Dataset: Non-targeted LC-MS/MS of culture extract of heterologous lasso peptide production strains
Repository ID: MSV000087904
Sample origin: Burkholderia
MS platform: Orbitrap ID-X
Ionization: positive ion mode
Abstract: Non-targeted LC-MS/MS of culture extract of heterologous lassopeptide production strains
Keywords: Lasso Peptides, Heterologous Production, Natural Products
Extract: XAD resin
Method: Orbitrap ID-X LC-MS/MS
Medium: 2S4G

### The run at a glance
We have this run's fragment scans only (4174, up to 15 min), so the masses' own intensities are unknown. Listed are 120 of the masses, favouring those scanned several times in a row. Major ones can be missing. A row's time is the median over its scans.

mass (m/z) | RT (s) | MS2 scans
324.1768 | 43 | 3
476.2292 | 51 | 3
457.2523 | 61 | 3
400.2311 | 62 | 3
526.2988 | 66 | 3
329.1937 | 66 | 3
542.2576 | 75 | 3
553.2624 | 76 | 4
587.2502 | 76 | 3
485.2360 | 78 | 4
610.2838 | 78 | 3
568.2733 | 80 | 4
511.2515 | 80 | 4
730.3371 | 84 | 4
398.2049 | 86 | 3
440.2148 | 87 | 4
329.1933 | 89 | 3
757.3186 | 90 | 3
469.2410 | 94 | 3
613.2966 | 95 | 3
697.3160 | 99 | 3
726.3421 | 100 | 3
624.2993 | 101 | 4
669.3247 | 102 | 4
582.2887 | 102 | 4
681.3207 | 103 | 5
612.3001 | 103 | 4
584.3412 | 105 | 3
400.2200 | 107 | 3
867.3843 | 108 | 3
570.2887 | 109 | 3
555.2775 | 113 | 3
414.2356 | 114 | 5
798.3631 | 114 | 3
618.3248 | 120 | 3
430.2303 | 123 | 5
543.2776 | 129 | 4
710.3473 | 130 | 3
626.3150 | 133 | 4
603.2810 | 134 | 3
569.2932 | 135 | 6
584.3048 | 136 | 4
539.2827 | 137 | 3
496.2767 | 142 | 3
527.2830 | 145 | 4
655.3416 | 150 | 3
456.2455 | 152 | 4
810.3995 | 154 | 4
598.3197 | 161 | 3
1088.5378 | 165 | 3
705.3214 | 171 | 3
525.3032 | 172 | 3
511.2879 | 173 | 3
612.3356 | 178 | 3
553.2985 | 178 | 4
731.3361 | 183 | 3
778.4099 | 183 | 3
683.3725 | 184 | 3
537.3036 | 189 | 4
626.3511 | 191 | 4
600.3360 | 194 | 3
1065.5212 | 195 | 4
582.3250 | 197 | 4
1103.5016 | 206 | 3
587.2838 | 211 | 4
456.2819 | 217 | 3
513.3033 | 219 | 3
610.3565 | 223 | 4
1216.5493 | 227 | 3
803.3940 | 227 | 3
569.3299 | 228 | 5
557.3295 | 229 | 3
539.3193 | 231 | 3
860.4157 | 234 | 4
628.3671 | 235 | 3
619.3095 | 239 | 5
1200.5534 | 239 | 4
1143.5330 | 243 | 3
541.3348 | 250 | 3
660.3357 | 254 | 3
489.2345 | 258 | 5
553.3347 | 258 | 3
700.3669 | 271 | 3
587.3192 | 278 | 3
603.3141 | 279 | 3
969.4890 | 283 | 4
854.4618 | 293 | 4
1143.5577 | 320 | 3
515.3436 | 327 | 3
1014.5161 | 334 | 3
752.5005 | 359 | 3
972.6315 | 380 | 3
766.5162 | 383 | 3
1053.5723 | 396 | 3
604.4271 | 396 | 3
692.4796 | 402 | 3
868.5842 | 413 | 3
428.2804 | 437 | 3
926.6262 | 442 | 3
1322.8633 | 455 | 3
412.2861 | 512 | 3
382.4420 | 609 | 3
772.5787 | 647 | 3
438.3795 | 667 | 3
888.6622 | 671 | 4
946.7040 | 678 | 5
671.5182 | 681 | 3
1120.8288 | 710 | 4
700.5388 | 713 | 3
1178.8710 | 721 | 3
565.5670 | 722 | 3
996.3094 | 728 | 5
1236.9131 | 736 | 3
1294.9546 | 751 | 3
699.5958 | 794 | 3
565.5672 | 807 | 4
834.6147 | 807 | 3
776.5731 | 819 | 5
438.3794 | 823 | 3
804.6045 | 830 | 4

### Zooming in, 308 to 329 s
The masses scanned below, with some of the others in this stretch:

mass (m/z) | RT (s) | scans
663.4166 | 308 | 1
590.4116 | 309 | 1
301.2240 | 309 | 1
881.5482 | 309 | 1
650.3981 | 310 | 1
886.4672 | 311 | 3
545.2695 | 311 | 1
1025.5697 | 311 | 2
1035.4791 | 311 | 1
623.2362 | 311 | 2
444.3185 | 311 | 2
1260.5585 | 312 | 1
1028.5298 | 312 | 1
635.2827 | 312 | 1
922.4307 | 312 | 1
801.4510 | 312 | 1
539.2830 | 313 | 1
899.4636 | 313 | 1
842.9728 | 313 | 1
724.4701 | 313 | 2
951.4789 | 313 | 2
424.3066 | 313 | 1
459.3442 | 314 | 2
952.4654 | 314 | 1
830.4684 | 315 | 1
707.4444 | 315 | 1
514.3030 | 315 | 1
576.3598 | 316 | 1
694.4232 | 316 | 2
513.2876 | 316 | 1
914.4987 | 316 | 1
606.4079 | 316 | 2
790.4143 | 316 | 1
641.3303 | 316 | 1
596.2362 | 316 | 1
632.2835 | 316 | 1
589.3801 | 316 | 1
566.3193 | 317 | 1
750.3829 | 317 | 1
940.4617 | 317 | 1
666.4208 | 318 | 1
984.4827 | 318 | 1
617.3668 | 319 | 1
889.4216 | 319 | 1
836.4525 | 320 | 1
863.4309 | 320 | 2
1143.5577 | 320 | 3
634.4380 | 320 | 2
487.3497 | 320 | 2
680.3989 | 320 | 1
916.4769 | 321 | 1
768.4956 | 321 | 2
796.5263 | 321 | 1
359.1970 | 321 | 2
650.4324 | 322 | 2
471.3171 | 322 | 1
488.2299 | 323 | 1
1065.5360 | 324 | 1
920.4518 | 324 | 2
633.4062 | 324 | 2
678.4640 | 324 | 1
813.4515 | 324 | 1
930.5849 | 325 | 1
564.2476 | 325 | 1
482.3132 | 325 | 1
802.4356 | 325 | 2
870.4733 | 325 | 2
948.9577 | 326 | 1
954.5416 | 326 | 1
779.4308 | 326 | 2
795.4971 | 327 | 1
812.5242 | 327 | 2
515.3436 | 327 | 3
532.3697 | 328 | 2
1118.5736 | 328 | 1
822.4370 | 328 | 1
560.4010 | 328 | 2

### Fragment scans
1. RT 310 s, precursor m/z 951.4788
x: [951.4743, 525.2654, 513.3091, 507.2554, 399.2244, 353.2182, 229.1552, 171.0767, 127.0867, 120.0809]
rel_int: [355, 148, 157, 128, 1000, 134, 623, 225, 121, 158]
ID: Small ions: 171.0767 C7H11N2O3+, 120.0809 C8H10N+. No confident formula. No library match.

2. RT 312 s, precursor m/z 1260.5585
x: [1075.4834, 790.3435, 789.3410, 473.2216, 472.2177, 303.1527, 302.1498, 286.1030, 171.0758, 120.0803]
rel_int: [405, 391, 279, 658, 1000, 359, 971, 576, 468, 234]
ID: Small ions: 171.0758 C7H11N2O3+, 120.0803 C8H10N+. No confident formula. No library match.

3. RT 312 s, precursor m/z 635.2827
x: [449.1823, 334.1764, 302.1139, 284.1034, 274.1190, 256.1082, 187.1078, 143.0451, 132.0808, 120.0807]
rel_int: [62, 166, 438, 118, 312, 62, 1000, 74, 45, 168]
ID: Small ions: 143.0451 C5H7N2O3+, 120.0807 C8H10N+. No confident formula. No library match.

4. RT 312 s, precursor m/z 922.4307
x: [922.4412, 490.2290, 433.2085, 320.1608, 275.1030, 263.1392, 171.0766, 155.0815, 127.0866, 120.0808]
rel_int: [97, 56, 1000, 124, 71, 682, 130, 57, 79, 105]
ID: Small ions: 171.0766 C7H11N2O3+, 120.0808 C8H10N+. No confident formula. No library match.

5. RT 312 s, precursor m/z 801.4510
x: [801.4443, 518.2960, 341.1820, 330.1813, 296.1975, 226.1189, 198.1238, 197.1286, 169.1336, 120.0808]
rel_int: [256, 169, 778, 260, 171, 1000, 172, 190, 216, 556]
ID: Small ions: 169.1336 C9H17N2O+, 120.0808 C8H10N+. No confident formula. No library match.

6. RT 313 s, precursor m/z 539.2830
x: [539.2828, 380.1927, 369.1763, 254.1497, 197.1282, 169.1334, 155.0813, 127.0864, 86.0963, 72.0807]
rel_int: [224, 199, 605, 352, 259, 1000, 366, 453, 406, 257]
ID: Likely formula C24H38N6O8 ([M+H]+, ion C24H39N6O8+). (p = 0.99). Likely class: Carboxylic acids and derivatives.
Peak formulas, by exact mass: m/z 539.2828 C24H39N6O8+ precursor; m/z 380.1927 C17H26N5O5+; m/z 369.1763 C16H25N4O6+; m/z 254.1497 C12H20N3O3+; m/z 197.1282 C10H17N2O2+; m/z 169.1334 C9H17N2O+; m/z 86.0963 C5H12N+; m/z 72.0807 C4H10N+

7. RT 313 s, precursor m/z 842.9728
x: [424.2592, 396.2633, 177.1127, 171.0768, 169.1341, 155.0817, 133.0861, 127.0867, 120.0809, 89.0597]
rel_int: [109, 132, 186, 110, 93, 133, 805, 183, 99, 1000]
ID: Small ions: 171.0768 C7H11N2O3+, 169.1341 C9H17N2O+, 133.0861 C6H13O3+, 120.0809 C8H10N+, 89.0597 C4H9O2+. No confident formula. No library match.

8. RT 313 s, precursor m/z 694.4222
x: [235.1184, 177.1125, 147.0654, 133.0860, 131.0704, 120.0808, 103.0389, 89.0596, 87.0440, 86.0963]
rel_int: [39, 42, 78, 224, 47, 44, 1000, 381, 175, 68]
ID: Likely formula C30H60O16 ([M+NH4]+, ion C30H64NO16+). (p = 0.95). Likely class: Carboxylic acids and derivatives.
Peak formulas, by exact mass: m/z 177.1125 C8H17O4+; m/z 147.0654 C6H11O4+; m/z 133.0860 C6H13O3+; m/z 131.0704 C6H11O3+; m/z 103.0389 C4H7O3+; m/z 89.0596 C4H9O2+; m/z 87.0440 C4H7O2+
Candidates for C30H60O16 [M+NH4]+, with the chance of each: CCOC(=O)COCCOCCOCCOCCOCCOCCOCCOCCOCCOCCOCCOCCOCCO (in silico): 0.11; COCCOCCOCCOCCOCCOCCOCCOCCOCCOCCOCCOCCOCCOCC(=O)OC: 0.04; other: 0.85

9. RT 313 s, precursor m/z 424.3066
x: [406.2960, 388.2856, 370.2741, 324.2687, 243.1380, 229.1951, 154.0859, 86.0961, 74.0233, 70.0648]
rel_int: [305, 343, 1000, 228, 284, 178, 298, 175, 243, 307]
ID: Ion formula C24H42NO5+; adduct and structure open. (p = 1.00). Likely class: Steroids and steroid derivatives.
Peak formulas, by exact mass: m/z 406.2960 C24H40NO4+ (loss of H2O); m/z 388.2856 C24H38NO3+ (loss of 2 H2O); m/z 370.2741 C24H36NO2+ (loss of 3 H2O); m/z 324.2687 C23H34N+; m/z 229.1951 C17H25+; m/z 154.0859 C8H12NO2+; m/z 86.0961 C5H12N+; m/z 74.0233 C2H4NO2+; m/z 70.0648 C4H8N+

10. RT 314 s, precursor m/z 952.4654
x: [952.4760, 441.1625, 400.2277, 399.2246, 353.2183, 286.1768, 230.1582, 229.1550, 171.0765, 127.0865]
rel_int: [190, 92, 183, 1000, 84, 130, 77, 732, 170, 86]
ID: Small ions: 171.0765 C7H11N2O3+. No confident formula. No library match.

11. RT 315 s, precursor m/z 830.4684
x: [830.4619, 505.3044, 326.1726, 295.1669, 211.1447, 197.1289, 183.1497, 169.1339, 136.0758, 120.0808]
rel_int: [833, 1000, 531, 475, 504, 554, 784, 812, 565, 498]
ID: Small ions: 169.1339 C9H17N2O+, 136.0758 C8H10NO+, 120.0808 C8H10N+. No confident formula. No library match.

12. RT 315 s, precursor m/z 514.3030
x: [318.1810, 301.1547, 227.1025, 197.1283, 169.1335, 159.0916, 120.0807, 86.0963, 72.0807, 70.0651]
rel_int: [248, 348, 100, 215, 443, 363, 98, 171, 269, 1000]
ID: Likely formula C27H39N5O5 ([M+H]+, ion C27H40N5O5+). (p = 0.98).
Peak formulas, by exact mass: m/z 318.1810 C17H24N3O3+; m/z 301.1547 C17H21N2O3+; m/z 227.1025 C10H15N2O4+; m/z 197.1283 C10H17N2O2+; m/z 169.1335 C9H17N2O+; m/z 159.0916 C10H11N2+; m/z 120.0807 C8H10N+; m/z 86.0963 C5H12N+; m/z 72.0807 C4H10N+; m/z 70.0651 C4H8N+

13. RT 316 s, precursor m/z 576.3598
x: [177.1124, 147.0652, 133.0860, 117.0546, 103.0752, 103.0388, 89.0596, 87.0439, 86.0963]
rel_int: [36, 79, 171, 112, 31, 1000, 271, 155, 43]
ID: Likely formula C25H50O13 ([M+NH4]+, ion C25H54NO13+). (p = 0.99).
Peak formulas, by exact mass: m/z 147.0652 C6H11O4+; m/z 133.0860 C6H13O3+; m/z 117.0546 C5H9O3+; m/z 103.0388 C4H7O3+; m/z 89.0596 C4H9O2+; m/z 87.0439 C4H7O2+

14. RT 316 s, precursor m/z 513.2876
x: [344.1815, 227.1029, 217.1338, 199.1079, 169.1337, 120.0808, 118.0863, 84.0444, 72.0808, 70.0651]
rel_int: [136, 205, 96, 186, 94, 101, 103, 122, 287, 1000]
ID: Small ions: 169.1337 C9H17N2O+, 120.0808 C8H10N+, 118.0863 C5H12NO2+, 84.0444 C4H6NO+, 72.0808 C4H10N+, 70.0651 C4H8N+. No confident formula. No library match.

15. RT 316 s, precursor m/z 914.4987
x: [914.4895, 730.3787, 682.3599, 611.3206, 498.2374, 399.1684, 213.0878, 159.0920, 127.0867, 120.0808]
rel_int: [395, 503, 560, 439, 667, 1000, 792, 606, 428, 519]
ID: Small ions: 159.0920 C10H11N2+, 120.0808 C8H10N+. No confident formula. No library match.

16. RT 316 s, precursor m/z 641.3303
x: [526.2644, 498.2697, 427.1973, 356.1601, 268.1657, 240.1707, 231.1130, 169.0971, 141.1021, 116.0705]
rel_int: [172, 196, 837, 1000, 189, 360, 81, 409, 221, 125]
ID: Likely formula C32H44N6O8 ([M+H]+, ion C32H45N6O8+). (p = 0.99).
Peak formulas, by exact mass: m/z 526.2644 C27H36N5O6+; m/z 498.2697 C26H36N5O5+; m/z 427.1973 C22H27N4O5+; m/z 356.1601 C19H22N3O4+; m/z 268.1657 C13H22N3O3+; m/z 240.1707 C12H22N3O2+; m/z 231.1130 C13H15N2O2+; m/z 169.0971 C8H13N2O2+; m/z 141.1021 C7H13N2O+; m/z 116.0705 C5H10NO2+

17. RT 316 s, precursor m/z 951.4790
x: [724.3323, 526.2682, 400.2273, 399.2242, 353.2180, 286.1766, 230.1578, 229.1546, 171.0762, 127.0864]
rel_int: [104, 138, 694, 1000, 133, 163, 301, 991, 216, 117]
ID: Small ions: 171.0762 C7H11N2O3+. No confident formula. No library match.

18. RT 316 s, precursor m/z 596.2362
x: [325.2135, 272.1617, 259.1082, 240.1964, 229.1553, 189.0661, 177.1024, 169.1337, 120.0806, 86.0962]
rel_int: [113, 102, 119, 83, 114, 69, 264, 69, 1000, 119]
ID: Small ions: 169.1337 C9H17N2O+, 120.0806 C8H10N+, 86.0962 C5H12N+. No confident formula. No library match.

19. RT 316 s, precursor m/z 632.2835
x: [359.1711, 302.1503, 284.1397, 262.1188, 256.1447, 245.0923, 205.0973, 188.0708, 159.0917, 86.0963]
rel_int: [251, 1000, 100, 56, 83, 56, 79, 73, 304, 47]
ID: Likely formula C32H37N7O7 ([M+H]+, ion C32H38N7O7+). (p = 0.97). Likely class: Polypeptides.
Peak formulas, by exact mass: m/z 359.1711 C18H23N4O4+; m/z 302.1503 C16H20N3O3+; m/z 284.1397 C16H18N3O2+; m/z 262.1188 C13H16N3O3+; m/z 256.1447 C15H18N3O+; m/z 245.0923 C13H13N2O3+; m/z 205.0973 C11H13N2O2+; m/z 188.0708 C11H10NO2+; m/z 159.0917 C10H11N2+; m/z 86.0963 C5H12N+

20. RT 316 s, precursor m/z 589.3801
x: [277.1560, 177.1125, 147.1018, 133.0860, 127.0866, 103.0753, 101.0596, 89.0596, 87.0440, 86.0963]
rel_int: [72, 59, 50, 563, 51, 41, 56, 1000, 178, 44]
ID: Likely formula C27H56O13 ([M+H]+, ion C27H57O13+). (p = 0.87).
Peak formulas, by exact mass: m/z 177.1125 C8H17O4+; m/z 147.1018 C7H15O3+; m/z 133.0860 C6H13O3+; m/z 103.0753 C5H11O2+; m/z 101.0596 C5H9O2+; m/z 89.0596 C4H9O2+; m/z 87.0440 C4H7O2+

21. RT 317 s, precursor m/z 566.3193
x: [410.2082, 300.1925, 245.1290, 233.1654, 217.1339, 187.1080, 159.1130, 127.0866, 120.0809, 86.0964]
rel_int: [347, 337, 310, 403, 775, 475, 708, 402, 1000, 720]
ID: Likely formula C27H43N5O8 ([M+H]+, ion C27H44N5O8+). (p = 0.99).
Peak formulas, by exact mass: m/z 300.1925 C14H26N3O4+; m/z 245.1290 C14H17N2O2+; m/z 233.1654 C14H21N2O+; m/z 217.1339 C13H17N2O+; m/z 187.1080 C8H15N2O3+; m/z 159.1130 C7H15N2O2+; m/z 120.0809 C8H10N+; m/z 86.0964 C5H12N+

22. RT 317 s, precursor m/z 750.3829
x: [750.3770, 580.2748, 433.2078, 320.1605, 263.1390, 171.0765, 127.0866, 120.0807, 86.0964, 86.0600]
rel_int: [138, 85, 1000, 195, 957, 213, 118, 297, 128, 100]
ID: Small ions: 171.0765 C7H11N2O3+, 120.0807 C8H10N+, 86.0964 C5H12N+, 86.0600 C4H8NO+. No confident formula. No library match.

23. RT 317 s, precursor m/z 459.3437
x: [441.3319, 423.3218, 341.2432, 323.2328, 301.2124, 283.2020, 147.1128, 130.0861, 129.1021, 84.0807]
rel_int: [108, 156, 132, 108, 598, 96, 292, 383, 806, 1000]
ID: Likely formula C24H46N2O6 ([M+H]+, ion C24H47N2O6+). (p = 0.97). Likely class: Carboxylic acids and derivatives.
Peak formulas, by exact mass: m/z 441.3319 C24H45N2O5+ (loss of H2O); m/z 423.3218 C24H43N2O4+ (loss of 2 H2O); m/z 341.2432 C18H33N2O4+; m/z 301.2124 C15H29N2O4+; m/z 283.2020 C15H27N2O3+; m/z 147.1128 C6H15N2O2+; m/z 130.0861 C6H12NO2+; m/z 129.1021 C6H13N2O+; m/z 84.0807 C5H10N+

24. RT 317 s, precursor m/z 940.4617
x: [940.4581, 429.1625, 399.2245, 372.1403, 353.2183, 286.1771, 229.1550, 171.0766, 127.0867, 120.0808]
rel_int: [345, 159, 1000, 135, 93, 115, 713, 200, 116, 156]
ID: Small ions: 171.0766 C7H11N2O3+, 120.0808 C8H10N+. No confident formula. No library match.

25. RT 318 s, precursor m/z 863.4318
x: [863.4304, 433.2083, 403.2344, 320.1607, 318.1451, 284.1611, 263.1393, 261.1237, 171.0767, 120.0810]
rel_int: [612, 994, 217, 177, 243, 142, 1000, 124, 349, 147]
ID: Likely formula C43H58N8O11 ([M+H]+, ion C43H59N8O11+). This scan alone may not settle the call. (p = 0.84).
Peak formulas, by exact mass: m/z 863.4304 C43H59N8O11+ precursor; m/z 263.1393 C14H19N2O3+; m/z 261.1237 C14H17N2O3+; m/z 171.0767 C7H11N2O3+; m/z 120.0810 C8H10N+

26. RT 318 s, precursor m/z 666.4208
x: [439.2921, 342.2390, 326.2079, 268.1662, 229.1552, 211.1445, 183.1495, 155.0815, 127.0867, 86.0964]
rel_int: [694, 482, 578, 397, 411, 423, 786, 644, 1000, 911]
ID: Ion formula probably C32H56N7O8+. This scan alone may not settle the call. (p = 0.68).
Peak formulas, by exact mass: m/z 439.2921 C22H39N4O5+; m/z 268.1662 C13H22N3O3+; m/z 229.1552 C11H21N2O3+; m/z 211.1445 C11H19N2O2+; m/z 183.1495 C10H19N2O+; m/z 86.0964 C5H12N+

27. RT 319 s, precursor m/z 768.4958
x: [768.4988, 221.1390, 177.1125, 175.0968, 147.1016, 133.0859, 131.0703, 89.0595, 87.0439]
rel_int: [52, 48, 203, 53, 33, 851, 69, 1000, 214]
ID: Likely formula C34H70O17 ([M+NH4]+, ion C34H74NO17+). (p = 0.89). Likely class: Organooxygen compounds.
Peak formulas, by exact mass: m/z 768.4988 C34H74NO17+ precursor; m/z 221.1390 C10H21O5+; m/z 177.1125 C8H17O4+; m/z 175.0968 C8H15O4+; m/z 133.0859 C6H13O3+; m/z 131.0703 C6H11O3+; m/z 89.0595 C4H9O2+; m/z 87.0439 C4H7O2+
Candidates for C34H70O17 [M+NH4]+, with the chance of each: CCC(CO)(COCCOCCOCCOCCOCCOCCOCCO)COCCOCCOCCOCCOCCOCCOCCO (in silico): 0.07; CCC(COCCOCCOCCOCCO)(COCCOCCOCCOCCOCCO)COCCOCCOCCOCCOCCO (in silico): 0.04; other: 0.89

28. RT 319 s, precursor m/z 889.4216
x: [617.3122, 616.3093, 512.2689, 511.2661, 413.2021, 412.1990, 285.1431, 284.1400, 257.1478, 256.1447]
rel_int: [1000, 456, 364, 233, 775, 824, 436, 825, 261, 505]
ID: No confident formula. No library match.

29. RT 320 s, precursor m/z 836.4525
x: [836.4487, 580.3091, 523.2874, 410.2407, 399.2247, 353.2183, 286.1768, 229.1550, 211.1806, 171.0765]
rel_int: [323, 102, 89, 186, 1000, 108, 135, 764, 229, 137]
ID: Small ions: 171.0765 C7H11N2O3+. No confident formula. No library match.

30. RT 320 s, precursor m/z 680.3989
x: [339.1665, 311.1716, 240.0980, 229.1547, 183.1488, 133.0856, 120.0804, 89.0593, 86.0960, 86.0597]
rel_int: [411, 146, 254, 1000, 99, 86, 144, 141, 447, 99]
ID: Small ions: 120.0804 C8H10N+, 89.0593 C4H9O2+, 86.0960 C5H12N+, 86.0597 C4H8NO+. No confident formula. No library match.

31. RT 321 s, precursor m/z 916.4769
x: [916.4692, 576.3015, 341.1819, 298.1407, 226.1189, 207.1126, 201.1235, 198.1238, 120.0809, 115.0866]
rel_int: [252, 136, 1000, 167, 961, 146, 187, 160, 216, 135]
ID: Small ions: 120.0809 C8H10N+, 115.0866 C5H11N2O+. No confident formula. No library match.

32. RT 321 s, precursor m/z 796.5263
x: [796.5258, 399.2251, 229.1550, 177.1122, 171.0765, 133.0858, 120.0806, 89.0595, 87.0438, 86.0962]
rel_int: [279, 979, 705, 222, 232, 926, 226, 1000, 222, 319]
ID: Ion formula probably C36H78NO17+. (p = 0.78). Likely class: Organooxygen compounds. This scan alone may not settle the call.
Peak formulas, by exact mass: m/z 796.5258 C36H78NO17+ precursor; m/z 399.2251 C20H33NO7+•; m/z 177.1122 C8H17O4+; m/z 133.0858 C6H13O3+; m/z 89.0595 C4H9O2+; m/z 87.0438 C4H7O2+

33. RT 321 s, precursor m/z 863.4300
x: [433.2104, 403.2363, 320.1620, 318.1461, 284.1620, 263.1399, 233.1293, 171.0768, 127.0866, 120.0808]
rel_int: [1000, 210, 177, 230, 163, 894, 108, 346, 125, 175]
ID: Likely formula C43H58N8O11 ([M+H]+, ion C43H59N8O11+). This scan alone may not settle the call. (p = 0.83).
Peak formulas, by exact mass: m/z 433.2104 C22H25N8O2+; m/z 403.2363 C22H27N8+; m/z 284.1620 C14H18N7+; m/z 263.1399 C14H19N2O3+; m/z 233.1293 C13H17N2O2+; m/z 171.0768 C7H11N2O3+; m/z 120.0808 C8H10N+

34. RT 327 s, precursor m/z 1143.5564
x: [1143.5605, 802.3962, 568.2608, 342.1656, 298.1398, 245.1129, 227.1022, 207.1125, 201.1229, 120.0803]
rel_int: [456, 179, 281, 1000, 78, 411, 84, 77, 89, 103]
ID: Small ions: 120.0803 C8H10N+. No confident formula. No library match.

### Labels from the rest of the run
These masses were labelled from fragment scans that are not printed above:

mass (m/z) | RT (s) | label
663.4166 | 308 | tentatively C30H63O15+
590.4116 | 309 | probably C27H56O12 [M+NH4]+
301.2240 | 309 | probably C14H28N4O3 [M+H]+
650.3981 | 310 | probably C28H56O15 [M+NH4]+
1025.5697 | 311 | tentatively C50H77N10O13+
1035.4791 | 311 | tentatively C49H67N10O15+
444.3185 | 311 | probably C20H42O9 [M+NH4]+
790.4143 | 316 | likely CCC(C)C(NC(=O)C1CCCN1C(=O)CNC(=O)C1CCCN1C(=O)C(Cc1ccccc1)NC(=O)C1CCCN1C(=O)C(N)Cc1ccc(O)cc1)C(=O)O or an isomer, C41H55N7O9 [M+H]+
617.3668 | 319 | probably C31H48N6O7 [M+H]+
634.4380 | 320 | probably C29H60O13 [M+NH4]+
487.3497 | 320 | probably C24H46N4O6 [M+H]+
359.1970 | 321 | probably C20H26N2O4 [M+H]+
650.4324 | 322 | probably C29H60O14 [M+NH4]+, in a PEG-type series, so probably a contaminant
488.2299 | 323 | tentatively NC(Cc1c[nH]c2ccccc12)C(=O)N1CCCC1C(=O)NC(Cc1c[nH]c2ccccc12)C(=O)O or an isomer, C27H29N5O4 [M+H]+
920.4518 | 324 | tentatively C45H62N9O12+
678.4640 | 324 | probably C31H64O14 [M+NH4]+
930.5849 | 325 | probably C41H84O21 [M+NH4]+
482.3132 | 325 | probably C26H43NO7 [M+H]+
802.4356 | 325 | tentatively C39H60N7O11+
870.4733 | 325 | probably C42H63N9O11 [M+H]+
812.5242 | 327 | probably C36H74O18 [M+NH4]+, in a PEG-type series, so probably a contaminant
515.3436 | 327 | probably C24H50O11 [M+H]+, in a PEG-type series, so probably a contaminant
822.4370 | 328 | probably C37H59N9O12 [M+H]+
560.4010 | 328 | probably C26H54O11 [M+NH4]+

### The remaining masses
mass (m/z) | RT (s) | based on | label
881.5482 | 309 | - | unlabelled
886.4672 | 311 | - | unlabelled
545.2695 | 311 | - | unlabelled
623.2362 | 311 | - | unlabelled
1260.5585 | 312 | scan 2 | unlabelled
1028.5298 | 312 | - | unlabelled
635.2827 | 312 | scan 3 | unlabelled
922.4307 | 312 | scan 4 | unlabelled
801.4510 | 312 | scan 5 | unlabelled
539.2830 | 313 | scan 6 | probably C24H38N6O8 [M+H]+
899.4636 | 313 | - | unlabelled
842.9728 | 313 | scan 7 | unlabelled
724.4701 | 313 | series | probably a PEG-type polymer or detergent, in a series with steps of C2H4O
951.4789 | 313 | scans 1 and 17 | unlabelled
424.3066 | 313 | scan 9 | C24H42NO5+
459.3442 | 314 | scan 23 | probably C24H46N2O6 [M+H]+
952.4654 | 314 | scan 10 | unlabelled
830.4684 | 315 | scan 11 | unlabelled
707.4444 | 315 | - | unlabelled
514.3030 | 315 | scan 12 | probably C27H39N5O5 [M+H]+
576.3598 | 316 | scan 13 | probably C25H50O13 [M+NH4]+
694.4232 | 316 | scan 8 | probably C30H60O16 [M+NH4]+
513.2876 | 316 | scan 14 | unlabelled
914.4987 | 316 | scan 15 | unlabelled
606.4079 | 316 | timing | probably [M+NH4]+ of the molecule that gives 589.3801 (C27H56O13)
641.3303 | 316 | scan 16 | probably C32H44N6O8 [M+H]+
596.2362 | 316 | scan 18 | unlabelled
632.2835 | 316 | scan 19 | probably C32H37N7O7 [M+H]+
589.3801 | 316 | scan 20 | probably C27H56O13 [M+H]+
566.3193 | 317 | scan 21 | probably C27H43N5O8 [M+H]+
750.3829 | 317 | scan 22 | unlabelled
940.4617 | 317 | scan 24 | unlabelled
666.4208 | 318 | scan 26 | tentatively C32H56N7O8+
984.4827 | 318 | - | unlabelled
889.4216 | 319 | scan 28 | unlabelled
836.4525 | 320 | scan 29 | unlabelled
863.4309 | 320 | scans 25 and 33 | probably C43H58N8O11 [M+H]+
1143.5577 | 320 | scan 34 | unlabelled
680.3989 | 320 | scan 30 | unlabelled
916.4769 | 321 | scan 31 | unlabelled
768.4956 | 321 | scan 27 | probably C34H70O17 [M+NH4]+, in a PEG-type series, so probably a contaminant
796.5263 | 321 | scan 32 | tentatively C36H78NO17+
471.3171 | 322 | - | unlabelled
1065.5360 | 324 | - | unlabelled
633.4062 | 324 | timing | probably [M+H]+ of the molecule that gives 650.4324 (C29H60O14), in a PEG-type series, so probably a contaminant
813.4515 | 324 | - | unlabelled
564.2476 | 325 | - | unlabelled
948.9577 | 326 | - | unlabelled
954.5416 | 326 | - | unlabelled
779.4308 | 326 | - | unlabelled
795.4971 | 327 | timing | probably [M+H]+ of the molecule that gives 812.5242 (C36H74O18), in a PEG-type series, so probably a contaminant
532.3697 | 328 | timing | probably [M+NH4]+ of the molecule that gives 515.3436 (C24H50O11), in a PEG-type series, so probably a contaminant
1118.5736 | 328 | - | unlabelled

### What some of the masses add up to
- At 316 s, 2 masses probably come from one molecule, C27H56O13: 589.3801 [M+H]+ and 606.4079 [M+NH4]+.
- At 322 s, 2 masses probably come from one molecule, C29H60O14, in a PEG-type series, so probably a contaminant: 650.4324 [M+NH4]+ and 633.4062 [M+H]+.
- At 327 s, 2 masses probably come from one molecule, C36H74O18, in a PEG-type series, so probably a contaminant: 812.5242 [M+NH4]+ and 795.4971 [M+H]+.
- At 327 s, 2 masses probably come from one molecule, C24H50O11, in a PEG-type series, so probably a contaminant: 515.3436 [M+H]+ and 532.3697 [M+NH4]+.